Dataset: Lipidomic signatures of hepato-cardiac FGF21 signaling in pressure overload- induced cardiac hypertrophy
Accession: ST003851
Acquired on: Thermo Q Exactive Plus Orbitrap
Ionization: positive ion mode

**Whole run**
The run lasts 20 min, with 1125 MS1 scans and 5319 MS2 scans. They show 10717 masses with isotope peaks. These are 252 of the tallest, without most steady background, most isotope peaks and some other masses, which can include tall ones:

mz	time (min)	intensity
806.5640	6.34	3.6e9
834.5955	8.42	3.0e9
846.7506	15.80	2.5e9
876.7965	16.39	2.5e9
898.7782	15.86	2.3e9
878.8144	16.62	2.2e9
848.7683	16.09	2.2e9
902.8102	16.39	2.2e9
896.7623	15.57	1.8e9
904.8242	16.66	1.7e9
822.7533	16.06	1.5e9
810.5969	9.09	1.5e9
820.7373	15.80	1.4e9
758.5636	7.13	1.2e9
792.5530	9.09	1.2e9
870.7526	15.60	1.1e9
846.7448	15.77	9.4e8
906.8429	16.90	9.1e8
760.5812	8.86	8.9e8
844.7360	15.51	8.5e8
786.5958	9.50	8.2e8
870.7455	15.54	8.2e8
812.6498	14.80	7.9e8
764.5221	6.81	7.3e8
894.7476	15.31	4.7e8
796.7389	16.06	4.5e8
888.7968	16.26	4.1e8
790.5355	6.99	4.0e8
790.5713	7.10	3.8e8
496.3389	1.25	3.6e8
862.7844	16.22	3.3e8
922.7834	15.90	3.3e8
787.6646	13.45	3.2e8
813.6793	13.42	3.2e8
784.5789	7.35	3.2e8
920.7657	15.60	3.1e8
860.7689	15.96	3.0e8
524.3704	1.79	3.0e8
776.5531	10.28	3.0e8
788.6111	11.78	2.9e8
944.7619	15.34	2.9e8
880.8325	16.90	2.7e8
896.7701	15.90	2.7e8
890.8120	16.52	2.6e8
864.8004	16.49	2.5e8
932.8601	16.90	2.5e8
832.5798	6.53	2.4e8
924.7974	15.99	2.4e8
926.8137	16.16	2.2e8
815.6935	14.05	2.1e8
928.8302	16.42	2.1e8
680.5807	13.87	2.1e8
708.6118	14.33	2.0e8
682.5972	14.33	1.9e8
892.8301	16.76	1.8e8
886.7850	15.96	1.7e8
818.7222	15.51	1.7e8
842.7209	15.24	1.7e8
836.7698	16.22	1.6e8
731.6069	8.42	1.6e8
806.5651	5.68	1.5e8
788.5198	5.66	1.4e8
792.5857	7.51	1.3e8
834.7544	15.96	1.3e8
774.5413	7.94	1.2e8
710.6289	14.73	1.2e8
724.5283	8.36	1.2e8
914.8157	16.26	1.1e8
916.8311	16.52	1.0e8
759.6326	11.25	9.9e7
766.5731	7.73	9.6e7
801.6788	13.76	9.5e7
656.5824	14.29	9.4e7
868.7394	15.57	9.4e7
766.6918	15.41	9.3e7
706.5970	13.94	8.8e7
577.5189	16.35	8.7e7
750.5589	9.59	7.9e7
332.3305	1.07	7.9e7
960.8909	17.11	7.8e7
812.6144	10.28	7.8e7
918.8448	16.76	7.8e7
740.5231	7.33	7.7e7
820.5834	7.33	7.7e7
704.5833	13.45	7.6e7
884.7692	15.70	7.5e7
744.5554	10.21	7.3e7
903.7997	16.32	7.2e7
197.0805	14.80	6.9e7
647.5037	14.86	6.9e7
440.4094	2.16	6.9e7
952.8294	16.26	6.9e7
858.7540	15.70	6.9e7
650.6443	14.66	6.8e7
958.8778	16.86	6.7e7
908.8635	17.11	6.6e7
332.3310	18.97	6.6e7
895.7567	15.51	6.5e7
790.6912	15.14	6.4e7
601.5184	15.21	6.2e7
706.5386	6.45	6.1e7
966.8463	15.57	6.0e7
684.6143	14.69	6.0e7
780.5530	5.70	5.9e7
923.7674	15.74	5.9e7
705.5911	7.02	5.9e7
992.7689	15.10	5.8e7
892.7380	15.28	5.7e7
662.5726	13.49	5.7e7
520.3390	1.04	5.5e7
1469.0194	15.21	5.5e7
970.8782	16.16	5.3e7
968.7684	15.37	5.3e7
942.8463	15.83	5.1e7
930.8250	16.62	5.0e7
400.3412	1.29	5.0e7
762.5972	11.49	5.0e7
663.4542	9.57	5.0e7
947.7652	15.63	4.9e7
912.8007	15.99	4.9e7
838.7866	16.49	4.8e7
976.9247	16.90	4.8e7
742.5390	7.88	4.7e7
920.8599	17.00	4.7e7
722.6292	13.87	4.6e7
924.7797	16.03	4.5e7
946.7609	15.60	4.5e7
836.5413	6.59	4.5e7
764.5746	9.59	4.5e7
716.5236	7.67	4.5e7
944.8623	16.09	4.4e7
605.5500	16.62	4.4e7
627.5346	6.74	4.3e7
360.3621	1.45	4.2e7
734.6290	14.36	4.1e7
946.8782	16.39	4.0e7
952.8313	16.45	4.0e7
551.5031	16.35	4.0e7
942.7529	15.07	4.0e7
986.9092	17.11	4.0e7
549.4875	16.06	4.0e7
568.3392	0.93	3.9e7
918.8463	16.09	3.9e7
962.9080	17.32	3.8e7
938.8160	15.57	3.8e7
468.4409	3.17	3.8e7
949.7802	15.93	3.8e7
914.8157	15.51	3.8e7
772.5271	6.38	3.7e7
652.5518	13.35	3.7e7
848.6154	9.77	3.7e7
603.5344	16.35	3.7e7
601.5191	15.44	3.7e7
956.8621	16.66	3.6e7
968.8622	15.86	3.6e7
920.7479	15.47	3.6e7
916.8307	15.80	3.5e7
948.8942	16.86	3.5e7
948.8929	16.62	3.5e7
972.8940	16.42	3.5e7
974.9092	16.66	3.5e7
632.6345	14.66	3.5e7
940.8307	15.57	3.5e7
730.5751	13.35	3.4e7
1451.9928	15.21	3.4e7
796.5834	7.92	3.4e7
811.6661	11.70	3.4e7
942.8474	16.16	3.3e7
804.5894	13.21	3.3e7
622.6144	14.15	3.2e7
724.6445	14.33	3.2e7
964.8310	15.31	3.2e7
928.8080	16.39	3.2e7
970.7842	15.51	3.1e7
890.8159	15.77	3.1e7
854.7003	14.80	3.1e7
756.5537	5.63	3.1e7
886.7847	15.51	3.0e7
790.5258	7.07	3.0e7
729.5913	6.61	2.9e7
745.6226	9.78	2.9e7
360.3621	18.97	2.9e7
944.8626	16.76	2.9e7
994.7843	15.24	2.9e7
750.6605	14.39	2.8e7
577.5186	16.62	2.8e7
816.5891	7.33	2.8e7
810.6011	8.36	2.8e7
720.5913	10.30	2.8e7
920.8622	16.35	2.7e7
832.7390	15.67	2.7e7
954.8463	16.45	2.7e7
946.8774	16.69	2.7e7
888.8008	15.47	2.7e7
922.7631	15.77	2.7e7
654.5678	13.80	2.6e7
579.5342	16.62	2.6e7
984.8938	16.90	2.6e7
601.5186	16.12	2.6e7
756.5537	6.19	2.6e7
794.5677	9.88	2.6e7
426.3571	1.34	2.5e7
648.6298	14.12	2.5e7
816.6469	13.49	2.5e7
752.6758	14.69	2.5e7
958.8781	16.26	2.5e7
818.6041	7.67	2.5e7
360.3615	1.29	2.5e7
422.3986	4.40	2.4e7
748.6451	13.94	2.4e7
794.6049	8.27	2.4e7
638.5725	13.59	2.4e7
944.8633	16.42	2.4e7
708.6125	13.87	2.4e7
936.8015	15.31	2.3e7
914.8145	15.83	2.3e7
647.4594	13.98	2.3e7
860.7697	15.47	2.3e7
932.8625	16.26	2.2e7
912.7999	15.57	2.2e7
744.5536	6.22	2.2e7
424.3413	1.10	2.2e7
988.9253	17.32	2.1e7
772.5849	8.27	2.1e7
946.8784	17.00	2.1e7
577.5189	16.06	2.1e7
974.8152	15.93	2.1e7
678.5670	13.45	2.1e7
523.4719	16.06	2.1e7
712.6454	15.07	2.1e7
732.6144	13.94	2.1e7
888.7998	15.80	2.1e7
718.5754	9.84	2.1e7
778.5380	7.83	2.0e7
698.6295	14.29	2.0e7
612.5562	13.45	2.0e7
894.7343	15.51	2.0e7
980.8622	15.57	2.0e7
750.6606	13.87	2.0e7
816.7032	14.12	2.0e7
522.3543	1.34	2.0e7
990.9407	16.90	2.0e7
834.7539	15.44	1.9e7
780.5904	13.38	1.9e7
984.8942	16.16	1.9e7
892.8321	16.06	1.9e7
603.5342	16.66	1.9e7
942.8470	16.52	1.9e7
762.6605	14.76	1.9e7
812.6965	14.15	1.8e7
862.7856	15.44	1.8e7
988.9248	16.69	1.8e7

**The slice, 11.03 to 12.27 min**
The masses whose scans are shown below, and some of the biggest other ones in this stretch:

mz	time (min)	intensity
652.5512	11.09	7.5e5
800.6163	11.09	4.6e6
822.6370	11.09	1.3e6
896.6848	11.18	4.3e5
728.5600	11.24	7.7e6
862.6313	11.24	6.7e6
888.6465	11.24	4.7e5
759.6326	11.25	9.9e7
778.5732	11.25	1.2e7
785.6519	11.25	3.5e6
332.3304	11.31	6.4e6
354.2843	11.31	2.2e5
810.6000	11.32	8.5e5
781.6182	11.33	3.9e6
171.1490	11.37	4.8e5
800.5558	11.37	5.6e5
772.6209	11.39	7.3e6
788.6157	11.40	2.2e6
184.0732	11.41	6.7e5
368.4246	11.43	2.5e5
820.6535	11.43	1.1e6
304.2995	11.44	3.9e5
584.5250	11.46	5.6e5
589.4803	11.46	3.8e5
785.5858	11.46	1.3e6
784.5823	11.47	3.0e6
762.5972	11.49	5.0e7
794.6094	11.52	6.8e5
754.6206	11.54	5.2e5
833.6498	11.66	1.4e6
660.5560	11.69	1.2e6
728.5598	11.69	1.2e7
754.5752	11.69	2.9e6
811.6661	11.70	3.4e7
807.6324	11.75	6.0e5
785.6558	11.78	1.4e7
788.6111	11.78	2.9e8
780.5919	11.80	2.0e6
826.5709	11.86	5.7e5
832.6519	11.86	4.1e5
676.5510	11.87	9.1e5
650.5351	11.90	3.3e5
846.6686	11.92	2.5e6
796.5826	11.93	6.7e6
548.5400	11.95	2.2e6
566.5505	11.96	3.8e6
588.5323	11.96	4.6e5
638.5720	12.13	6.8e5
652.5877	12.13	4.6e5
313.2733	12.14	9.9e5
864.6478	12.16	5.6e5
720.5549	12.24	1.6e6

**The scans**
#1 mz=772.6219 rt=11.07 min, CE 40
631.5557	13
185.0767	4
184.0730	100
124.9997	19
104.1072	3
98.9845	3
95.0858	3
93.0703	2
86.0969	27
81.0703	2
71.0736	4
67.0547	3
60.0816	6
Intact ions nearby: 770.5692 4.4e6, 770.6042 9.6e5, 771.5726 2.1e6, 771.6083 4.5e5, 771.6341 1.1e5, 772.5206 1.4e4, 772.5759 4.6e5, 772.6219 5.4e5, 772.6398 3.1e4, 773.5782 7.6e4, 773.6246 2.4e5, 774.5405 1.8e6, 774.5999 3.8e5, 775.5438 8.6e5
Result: ether phosphatidylcholine; PC O-36:2; C44H86NO7P; [M+H]+.
Fragment ions:
60.0816: C3H10N+
86.0969: C5H12N+
124.9997: C2H6O4P+
184.0730: C5H15NO4P+

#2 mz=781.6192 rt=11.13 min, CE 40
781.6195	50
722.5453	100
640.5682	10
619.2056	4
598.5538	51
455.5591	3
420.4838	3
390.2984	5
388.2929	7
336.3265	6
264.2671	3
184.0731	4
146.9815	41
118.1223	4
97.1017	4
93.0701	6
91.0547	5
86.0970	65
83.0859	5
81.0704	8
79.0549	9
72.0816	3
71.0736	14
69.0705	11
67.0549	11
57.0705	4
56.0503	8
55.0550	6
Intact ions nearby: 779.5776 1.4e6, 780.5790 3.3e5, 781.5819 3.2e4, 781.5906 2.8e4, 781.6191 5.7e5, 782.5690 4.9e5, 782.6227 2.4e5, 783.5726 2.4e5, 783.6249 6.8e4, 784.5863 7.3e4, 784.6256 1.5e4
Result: C43H87N2NaO6P+; most likely C43H87N2O6P as [M+Na]+. No structure assigned. (p = 0.92). Class: Sphingolipids.
Fragment ions:
55.0550: C4H7+
56.0503: C3H6N+
67.0549: C5H7+
69.0705: C5H9+
79.0549: C6H7+
81.0704: C6H9+
83.0859: C6H11+
86.0970: C5H12N+
91.0547: C7H7+
93.0701: C7H9+
390.2984: C22H41NNaO3+
598.5538: C38H73NNaO2+
722.5453: C40H78NNaO6P+
781.6195: C43H87N2NaO6P+ (precursor)

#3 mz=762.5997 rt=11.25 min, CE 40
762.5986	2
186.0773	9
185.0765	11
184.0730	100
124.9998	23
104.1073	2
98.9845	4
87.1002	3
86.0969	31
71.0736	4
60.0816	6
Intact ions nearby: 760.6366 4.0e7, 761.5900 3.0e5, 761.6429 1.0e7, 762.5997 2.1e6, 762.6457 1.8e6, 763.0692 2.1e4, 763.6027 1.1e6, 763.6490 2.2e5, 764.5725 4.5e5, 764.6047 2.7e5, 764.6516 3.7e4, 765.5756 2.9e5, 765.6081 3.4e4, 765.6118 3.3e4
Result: phosphatidylcholine; PC 34:0; C42H84NO8P; [M+H]+.
Fragment ions:
60.0816: C3H10N+
86.0969: C5H12N+
98.9845: H4O4P+
124.9998: C2H6O4P+
184.0730: C5H15NO4P+
762.5986: C42H85NO8P+ (precursor)

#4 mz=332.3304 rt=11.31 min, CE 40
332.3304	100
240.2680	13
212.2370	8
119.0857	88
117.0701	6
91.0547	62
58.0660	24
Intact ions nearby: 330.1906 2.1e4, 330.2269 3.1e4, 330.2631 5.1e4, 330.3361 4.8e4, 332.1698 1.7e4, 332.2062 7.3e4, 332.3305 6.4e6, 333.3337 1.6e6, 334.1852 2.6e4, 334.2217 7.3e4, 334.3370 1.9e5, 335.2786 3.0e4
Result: Tentative composition C23H42N+. (p = 0.79).
Fragment ions:
58.0660: C3H8N+
91.0547: C7H7+
117.0701: C9H9+
119.0857: C9H11+
212.2370: C14H30N+
240.2680: C16H34N+
332.3304: C23H42N+ (precursor)
Chance of each structure for C23H42N [M]+:
dodecyl-[(4-ethylphenyl)methyl]-dimethylazanium, CCCCCCCCCCCC[N+](C)(C)Cc1ccc(CC)cc1 27%
Benzyl-dimethyl-tetradecylammonium, CCCCCCCCCCCCCC[N+](C)(C)Cc1ccccc1 8%
dodecyl-dimethyl-(1-phenylpropan-2-yl)azanium, CCCCCCCCCCCC[N+](C)(C)C(C)Cc1ccccc1 6%
none of these 59%

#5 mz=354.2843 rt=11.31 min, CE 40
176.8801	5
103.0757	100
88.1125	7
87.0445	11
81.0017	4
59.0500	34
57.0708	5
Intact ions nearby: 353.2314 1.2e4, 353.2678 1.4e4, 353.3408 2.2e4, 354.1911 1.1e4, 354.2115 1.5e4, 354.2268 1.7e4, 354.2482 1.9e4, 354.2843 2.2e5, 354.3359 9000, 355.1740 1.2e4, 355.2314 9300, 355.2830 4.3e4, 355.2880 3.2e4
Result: C17H40NO6+; most likely C17H36O6 as [M+NH4]+. No structure assigned. (p = 0.93). Class: Organooxygen compounds.
Fragment ions:
57.0708: C4H9+
59.0500: C3H7O+
87.0445: C4H7O2+
103.0757: C5H11O2+
Chance of each structure for C17H36O6 [M+NH4]+:
CCCCOCCOCCOCOCCOCCOCCCC 24%
none of these 76%

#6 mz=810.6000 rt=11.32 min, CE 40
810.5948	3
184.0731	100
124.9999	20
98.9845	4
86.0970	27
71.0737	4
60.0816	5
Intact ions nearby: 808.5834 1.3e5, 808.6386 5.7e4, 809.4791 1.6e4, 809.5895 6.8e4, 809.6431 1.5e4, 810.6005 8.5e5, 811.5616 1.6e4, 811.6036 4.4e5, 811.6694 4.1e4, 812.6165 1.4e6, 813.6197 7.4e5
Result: C46H85NO8P+; most likely C46H84NO8P as [M+H]+. No structure assigned. (p = 0.94). Class: Glycerophospholipids.
Fragment ions:
60.0816: C3H10N+
86.0970: C5H12N+
98.9845: H4O4P+
124.9999: C2H6O4P+
184.0731: C5H15NO4P+
810.5948: C46H85NO8P+ (precursor)

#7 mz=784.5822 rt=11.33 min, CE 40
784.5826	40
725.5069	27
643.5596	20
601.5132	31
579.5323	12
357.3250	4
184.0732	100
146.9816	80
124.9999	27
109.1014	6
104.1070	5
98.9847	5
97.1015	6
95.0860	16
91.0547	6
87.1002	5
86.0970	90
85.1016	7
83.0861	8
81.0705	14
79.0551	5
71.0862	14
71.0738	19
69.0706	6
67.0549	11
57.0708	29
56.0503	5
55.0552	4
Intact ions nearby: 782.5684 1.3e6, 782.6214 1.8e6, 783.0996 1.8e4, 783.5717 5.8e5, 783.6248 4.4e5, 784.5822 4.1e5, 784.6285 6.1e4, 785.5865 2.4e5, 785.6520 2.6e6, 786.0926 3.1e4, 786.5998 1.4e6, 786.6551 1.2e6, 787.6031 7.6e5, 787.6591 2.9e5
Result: Ion formula C42H84NNaO8P+; adduct and structure open. (p = 0.95). Class: Glycerophospholipids.
Fragment ions:
55.0552: C4H7+
56.0503: C3H6N+
57.0708: C4H9+
67.0549: C5H7+
69.0706: C5H9+
71.0862: C5H11+
79.0551: C6H7+
81.0705: C6H9+
83.0861: C6H11+
85.1016: C6H13+
86.0970: C5H12N+
91.0547: C7H7+
95.0860: C7H11+
97.1015: C7H13+
104.1070: C5H14NO+
109.1014: C8H13+
146.9816: C2H5NaO4P+
579.5323: C35H72NaO4+
784.5826: C42H84NNaO8P+ (precursor)

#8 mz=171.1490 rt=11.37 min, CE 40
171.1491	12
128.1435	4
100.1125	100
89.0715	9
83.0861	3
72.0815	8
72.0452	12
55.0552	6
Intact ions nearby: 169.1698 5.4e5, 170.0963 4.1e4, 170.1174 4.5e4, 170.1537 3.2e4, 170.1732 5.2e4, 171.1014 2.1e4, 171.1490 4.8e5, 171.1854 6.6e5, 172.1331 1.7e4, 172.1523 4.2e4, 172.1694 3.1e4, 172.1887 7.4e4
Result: C9H19N2O+; most likely C9H18N2O as [M+H]+. No structure assigned. (p = 0.93).
Fragment ions:
55.0552: C4H7+
72.0452: C3H6NO+
72.0815: C4H10N+
89.0715: C3H9N2O+
100.1125: C6H14N+
171.1491: C9H19N2O+ (precursor)
Chance of each structure for C9H18N2O [M+H]+:
3-amino-N-cyclohexylpropanamide, NCCC(=O)NC1CCCCC1 4%
1-Cyclohexyl-3-ethylurea, CCNC(=O)NC1CCCCC1 4%
2-amino-N-cyclohexylpropanamide, CC(N)C(=O)NC1CCCCC1 3%
none of these 89%

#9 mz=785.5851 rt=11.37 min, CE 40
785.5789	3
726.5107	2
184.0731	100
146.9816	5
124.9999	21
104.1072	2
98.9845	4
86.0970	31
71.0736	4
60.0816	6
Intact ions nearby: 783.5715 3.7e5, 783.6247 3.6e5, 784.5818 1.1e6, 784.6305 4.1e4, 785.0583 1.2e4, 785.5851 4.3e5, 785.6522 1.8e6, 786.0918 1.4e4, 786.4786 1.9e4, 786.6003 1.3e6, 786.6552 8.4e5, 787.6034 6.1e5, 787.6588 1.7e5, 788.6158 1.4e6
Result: Ion formula C42H84NNaO8P+; adduct and structure open. (p = 0.93) Class: Glycerophospholipids. What was isolated is the M+1 isotope of that ion. The spectrum may be mixed.

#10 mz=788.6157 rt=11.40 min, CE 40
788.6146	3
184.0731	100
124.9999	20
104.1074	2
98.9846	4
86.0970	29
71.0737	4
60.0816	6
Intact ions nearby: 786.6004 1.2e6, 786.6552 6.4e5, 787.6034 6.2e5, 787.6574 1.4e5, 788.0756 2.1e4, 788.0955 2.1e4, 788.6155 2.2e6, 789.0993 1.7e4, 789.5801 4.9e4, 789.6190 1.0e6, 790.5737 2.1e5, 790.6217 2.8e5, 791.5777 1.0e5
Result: Fragments are those of a phosphatidylcholine. Mass fits PC 36:1, C44H86NO8P, as [M+H]+. Sum composition; the individual chains are not resolved.
Fragment ions:
60.0816: C3H10N+
86.0970: C5H12N+
124.9999: C2H6O4P+
184.0731: C5H15NO4P+
788.6146: C44H87NO8P+ (precursor)

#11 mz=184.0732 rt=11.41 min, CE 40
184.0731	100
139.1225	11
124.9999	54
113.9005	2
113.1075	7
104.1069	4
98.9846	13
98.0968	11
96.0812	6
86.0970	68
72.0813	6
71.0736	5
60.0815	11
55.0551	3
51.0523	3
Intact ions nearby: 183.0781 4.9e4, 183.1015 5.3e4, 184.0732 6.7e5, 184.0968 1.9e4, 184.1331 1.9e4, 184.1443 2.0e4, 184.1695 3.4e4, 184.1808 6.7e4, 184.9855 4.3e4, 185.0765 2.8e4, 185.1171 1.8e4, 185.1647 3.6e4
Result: Ion formula C5H15NO4P+; adduct and structure open. Possibly formed in the source. (p = 1.00).
Fragment ions:
55.0551: C4H7+
60.0815: C3H10N+
72.0813: C4H10N+
86.0970: C5H12N+
98.9846: H4O4P+
104.1069: C5H14NO+
124.9999: C2H6O4P+
184.0731: C5H15NO4P+ (precursor)

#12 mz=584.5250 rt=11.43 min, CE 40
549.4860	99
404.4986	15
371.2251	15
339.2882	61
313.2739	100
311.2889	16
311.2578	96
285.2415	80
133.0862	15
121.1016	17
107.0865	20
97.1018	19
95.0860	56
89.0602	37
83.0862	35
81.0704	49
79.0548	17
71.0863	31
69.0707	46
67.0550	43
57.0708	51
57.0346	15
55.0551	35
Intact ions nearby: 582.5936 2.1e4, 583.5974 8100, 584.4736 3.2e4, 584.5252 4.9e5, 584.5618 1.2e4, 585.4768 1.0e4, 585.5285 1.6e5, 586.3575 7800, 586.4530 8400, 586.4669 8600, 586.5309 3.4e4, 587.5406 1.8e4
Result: Fragments are those of a diacylglycerol. Mass fits DG 32:1, C35H66O5, as [M+NH4]+. Only the total of carbons and double bonds is known.
Fragment ions:
55.0551: C4H7+
57.0346: C3H5O+
57.0708: C4H9+
67.0550: C5H7+
69.0707: C5H9+
71.0863: C5H11+
79.0548: C6H7+
81.0704: C6H9+
83.0862: C6H11+
95.0860: C7H11+
97.1018: C7H13+
107.0865: C8H11+
121.1016: C9H13+
311.2578: C19H35O3+
313.2739: C19H37O3+

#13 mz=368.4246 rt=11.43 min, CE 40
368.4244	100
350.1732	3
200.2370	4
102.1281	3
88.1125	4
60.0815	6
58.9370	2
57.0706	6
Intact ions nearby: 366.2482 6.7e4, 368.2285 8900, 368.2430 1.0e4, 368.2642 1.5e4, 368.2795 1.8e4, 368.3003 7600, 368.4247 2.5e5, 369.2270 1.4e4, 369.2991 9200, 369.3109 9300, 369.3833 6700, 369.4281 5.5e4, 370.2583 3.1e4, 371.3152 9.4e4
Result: Ion formula C25H54N+; adduct and structure open. (p = 0.96). Class: Organonitrogen compounds.
Fragment ions:
57.0706: C4H9+
60.0815: C3H10N+
88.1125: C5H14N+
102.1281: C6H16N+
200.2370: C13H30N+
368.4244: C25H54N+ (precursor)

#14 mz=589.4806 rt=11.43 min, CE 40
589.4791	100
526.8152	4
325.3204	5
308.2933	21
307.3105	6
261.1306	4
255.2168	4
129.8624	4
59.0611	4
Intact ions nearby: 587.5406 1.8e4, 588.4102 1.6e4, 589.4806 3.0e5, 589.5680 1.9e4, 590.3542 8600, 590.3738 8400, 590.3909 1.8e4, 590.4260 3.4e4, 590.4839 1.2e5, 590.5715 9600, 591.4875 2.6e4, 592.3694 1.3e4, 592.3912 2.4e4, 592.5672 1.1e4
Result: Elutes with scan 12, and together they fit one molecule, C35H66O5, as [M+NH4]+ there and [M+Na]+ here. That would make the ion C35H66NaO5+.

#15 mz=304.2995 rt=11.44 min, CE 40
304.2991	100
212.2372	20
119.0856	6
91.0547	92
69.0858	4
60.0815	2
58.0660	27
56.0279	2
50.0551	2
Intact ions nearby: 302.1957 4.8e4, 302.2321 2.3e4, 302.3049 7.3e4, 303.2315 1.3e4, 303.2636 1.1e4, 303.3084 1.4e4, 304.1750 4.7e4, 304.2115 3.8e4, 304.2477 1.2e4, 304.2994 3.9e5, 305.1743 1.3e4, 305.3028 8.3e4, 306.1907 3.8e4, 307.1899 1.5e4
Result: Benzododecinium, CCCCCCCCCCCC[N+](C)(C)Cc1ccccc1 or a close isomer (C21H38N, [M]+). (p = 0.97). Class: Benzene and substituted derivatives.
Fragment ions:
58.0660: C3H8N+
91.0547: C7H7+
119.0856: C9H11+
212.2372: C14H30N+
304.2991: C21H38N+ (precursor)

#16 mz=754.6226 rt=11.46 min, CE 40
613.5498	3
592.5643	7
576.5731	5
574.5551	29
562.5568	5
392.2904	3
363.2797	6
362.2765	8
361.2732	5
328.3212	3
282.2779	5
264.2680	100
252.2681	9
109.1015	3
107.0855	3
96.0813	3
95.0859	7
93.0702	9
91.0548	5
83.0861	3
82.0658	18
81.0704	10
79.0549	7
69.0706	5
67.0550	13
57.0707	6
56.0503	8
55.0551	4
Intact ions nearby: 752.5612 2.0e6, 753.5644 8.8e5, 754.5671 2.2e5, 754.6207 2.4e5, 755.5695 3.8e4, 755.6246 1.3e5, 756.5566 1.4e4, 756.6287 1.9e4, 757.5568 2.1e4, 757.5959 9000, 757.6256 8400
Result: The fragments point to hexosylceramide: HexCer 18:1;O2/20:1, C44H83NO8, [M+H]+. Double-bond positions are not determined.
Fragment ions:
56.0503: C3H6N+
57.0707: C4H9+
67.0550: C5H7+
69.0706: C5H9+
79.0549: C6H7+
81.0704: C6H9+
82.0658: C5H8N+
91.0548: C7H7+
93.0702: C7H9+
95.0859: C7H11+
252.2681: C17H34N+
264.2680: C18H34N+
361.2732: C23H37O3+
562.5568: C37H72NO2+
574.5551: C38H72NO2+
576.5731: C38H74NO2+

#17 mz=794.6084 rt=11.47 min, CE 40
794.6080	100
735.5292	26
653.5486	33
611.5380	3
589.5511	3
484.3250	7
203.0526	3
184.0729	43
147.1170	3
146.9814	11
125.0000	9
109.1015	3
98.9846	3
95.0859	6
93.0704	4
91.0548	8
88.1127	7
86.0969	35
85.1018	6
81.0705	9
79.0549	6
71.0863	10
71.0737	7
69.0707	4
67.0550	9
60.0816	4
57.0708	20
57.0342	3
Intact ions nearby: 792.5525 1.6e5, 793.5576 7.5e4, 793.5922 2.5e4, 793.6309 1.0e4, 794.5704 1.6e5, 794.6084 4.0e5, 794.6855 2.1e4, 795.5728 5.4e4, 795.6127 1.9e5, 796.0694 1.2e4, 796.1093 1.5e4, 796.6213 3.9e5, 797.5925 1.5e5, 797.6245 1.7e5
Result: Tentative composition C44H86NNaO7P+. This ion alone may not settle the call. (p = 0.56).
Fragment ions:
57.0342: C3H5O+
57.0708: C4H9+
60.0816: C3H10N+
67.0550: C5H7+
69.0707: C5H9+
71.0863: C5H11+
79.0549: C6H7+
81.0705: C6H9+
85.1018: C6H13+
86.0969: C5H12N+
88.1127: C5H14N+
91.0548: C7H7+
93.0704: C7H9+
95.0859: C7H11+
109.1015: C8H13+
146.9814: C2H5NaO4P+
147.1170: C11H15+
735.5292: C41H77NaO7P+
794.6080: C44H86NNaO7P+ (precursor)

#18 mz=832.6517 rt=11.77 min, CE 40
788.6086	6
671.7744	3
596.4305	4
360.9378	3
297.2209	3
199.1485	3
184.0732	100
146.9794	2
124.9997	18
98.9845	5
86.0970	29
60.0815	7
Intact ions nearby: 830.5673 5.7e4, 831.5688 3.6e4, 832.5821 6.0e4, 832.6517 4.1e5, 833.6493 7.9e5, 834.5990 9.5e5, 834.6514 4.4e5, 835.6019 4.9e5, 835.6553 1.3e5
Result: Small ions: 86.0970 C5H12N+, 60.0815 C3H10N+.

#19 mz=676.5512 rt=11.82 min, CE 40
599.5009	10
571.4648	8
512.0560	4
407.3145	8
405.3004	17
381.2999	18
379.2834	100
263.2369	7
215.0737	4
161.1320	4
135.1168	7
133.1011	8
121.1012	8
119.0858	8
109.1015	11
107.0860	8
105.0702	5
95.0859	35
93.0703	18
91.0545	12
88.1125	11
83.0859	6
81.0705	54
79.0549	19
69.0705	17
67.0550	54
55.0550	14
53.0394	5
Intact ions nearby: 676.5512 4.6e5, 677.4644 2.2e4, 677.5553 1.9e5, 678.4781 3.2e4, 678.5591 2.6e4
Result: C41H74NO6+; most likely C41H70O6 as [M+NH4]+. No structure assigned. (p = 0.88). Class: Glycerolipids.
Fragment ions:
53.0394: C4H5+
55.0550: C4H7+
67.0550: C5H7+
69.0705: C5H9+
79.0549: C6H7+
81.0705: C6H9+
83.0859: C6H11+
91.0545: C7H7+
93.0703: C7H9+
95.0859: C7H11+
105.0702: C8H9+
107.0860: C8H11+
109.1015: C8H13+
119.0858: C9H11+
121.1012: C9H13+
133.1011: C10H13+
135.1168: C10H15+
263.2369: C18H31O+
379.2834: C23H39O4+
381.2999: C23H41O4+
405.3004: C25H41O4+
407.3145: C25H43O4+

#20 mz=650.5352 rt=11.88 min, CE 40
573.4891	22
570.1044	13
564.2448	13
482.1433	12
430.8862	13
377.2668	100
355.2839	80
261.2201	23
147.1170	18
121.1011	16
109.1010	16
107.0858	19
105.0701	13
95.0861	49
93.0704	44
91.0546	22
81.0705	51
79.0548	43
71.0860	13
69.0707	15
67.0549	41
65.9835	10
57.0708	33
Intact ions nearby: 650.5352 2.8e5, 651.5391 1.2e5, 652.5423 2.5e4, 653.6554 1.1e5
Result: Tentative composition C39H72NO6+. (p = 0.73).
Fragment ions:
57.0708: C4H9+
67.0549: C5H7+
69.0707: C5H9+
71.0860: C5H11+
79.0548: C6H7+
81.0705: C6H9+
91.0546: C7H7+
93.0704: C7H9+
95.0861: C7H11+
105.0701: C8H9+
107.0858: C8H11+
109.1010: C8H13+
121.1011: C9H13+
147.1170: C11H15+
355.2839: C21H39O4+
573.4891: C37H65O4+

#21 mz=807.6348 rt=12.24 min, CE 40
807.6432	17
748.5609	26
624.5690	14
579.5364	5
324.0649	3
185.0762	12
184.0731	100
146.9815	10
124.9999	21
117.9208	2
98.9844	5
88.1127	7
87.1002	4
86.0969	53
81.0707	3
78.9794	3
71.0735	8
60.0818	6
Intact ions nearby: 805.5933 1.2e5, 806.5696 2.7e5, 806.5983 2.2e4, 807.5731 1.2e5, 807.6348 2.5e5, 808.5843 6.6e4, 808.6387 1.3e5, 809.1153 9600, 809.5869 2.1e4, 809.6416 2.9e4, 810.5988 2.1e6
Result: Tentative composition C45H89N2NaO6P+. (p = 0.77).
Fragment ions:
60.0818: C3H10N+
86.0969: C5H12N+
88.1127: C5H14N+
748.5609: C42H80NNaO6P+
807.6432: C45H89N2NaO6P+ (precursor)

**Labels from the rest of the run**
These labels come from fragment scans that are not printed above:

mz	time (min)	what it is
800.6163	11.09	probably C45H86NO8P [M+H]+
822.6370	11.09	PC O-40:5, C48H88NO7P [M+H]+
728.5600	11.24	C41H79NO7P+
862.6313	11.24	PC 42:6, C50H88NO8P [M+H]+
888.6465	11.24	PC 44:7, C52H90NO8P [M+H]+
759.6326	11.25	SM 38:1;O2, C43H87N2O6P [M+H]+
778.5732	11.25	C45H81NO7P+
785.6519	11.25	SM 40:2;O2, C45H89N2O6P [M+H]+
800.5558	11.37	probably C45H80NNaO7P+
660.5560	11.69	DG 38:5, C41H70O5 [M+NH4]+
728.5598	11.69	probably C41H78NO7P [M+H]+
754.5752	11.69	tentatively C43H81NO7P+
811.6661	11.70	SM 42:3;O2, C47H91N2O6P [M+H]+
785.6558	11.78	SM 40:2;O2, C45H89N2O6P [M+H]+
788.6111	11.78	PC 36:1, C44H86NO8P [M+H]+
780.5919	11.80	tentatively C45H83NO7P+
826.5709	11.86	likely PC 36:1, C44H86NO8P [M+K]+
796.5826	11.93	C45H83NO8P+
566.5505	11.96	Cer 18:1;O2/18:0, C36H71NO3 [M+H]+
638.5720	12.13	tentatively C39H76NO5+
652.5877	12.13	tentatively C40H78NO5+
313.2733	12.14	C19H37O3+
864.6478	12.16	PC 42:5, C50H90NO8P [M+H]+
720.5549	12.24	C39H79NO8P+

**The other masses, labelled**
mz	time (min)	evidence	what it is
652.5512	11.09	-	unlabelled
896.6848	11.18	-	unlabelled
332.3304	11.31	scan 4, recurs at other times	tentatively C23H42N+ (perhaps background, or a peak's tail)
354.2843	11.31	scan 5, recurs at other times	probably C17H36O6 [M+NH4]+ (perhaps background, or a peak's tail)
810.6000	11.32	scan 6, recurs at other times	probably C46H84NO8P [M+H]+ (perhaps background, or a peak's tail)
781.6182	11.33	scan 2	probably C43H87N2O6P [M+Na]+
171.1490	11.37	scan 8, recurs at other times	probably C9H18N2O [M+H]+ (perhaps background, or a peak's tail)
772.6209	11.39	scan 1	PC O-36:2, C44H86NO7P [M+H]+
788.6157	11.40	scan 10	PC 36:1, C44H86NO8P [M+H]+
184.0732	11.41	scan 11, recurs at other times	C5H15NO4P+ (perhaps background, or a peak's tail)
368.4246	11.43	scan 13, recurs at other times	C25H54N+ (perhaps background, or a peak's tail)
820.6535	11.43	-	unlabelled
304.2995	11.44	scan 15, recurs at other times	Benzododecinium or an isomer, C21H38N [M]+, usually a lab contaminant (perhaps background, or a peak's tail)
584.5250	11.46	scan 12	DG 32:1, C35H66O5 [M+NH4]+
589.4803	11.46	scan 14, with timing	probably [M+Na]+ of the molecule that gives 584.5250 (DG 32:1)
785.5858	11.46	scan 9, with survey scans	probably an isotope peak of 784.5823
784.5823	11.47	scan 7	C42H84NNaO8P+
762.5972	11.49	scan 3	PC 34:0, C42H84NO8P [M+H]+
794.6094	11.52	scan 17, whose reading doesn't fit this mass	unlabelled
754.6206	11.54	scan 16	HexCer 18:1;O2/20:1, C44H83NO8 [M+H]+
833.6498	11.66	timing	probably [M+Na]+ of the molecule that gives 811.6661 (SM 42:3;O2)
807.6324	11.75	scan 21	tentatively C45H89N2NaO6P+
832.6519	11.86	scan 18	unlabelled
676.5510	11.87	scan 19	probably C41H70O6 [M+NH4]+
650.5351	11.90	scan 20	tentatively C39H72NO6+
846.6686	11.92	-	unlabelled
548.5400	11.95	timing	probably [M+H-H2O]+ of the molecule that gives 566.5505 (Cer 18:1;O2/18:0)
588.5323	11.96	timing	probably [M+Na]+ of the molecule that gives 566.5505 (Cer 18:1;O2/18:0)

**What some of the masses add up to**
- At 11.46 min, 2 masses probably come from one molecule, DG 32:1 (C35H66O5): 584.5250 [M+NH4]+ and 589.4803 [M+Na]+.
- At 11.70 min, 2 masses probably come from one molecule, SM 42:3;O2 (C47H91N2O6P): 811.6661 [M+H]+ and 833.6498 [M+Na]+.
- At 11.96 min, 3 masses probably come from one molecule, Cer 18:1;O2/18:0 (C36H71NO3): 566.5505 [M+H]+, 588.5323 [M+Na]+ and 548.5400 [M+H-H2O]+.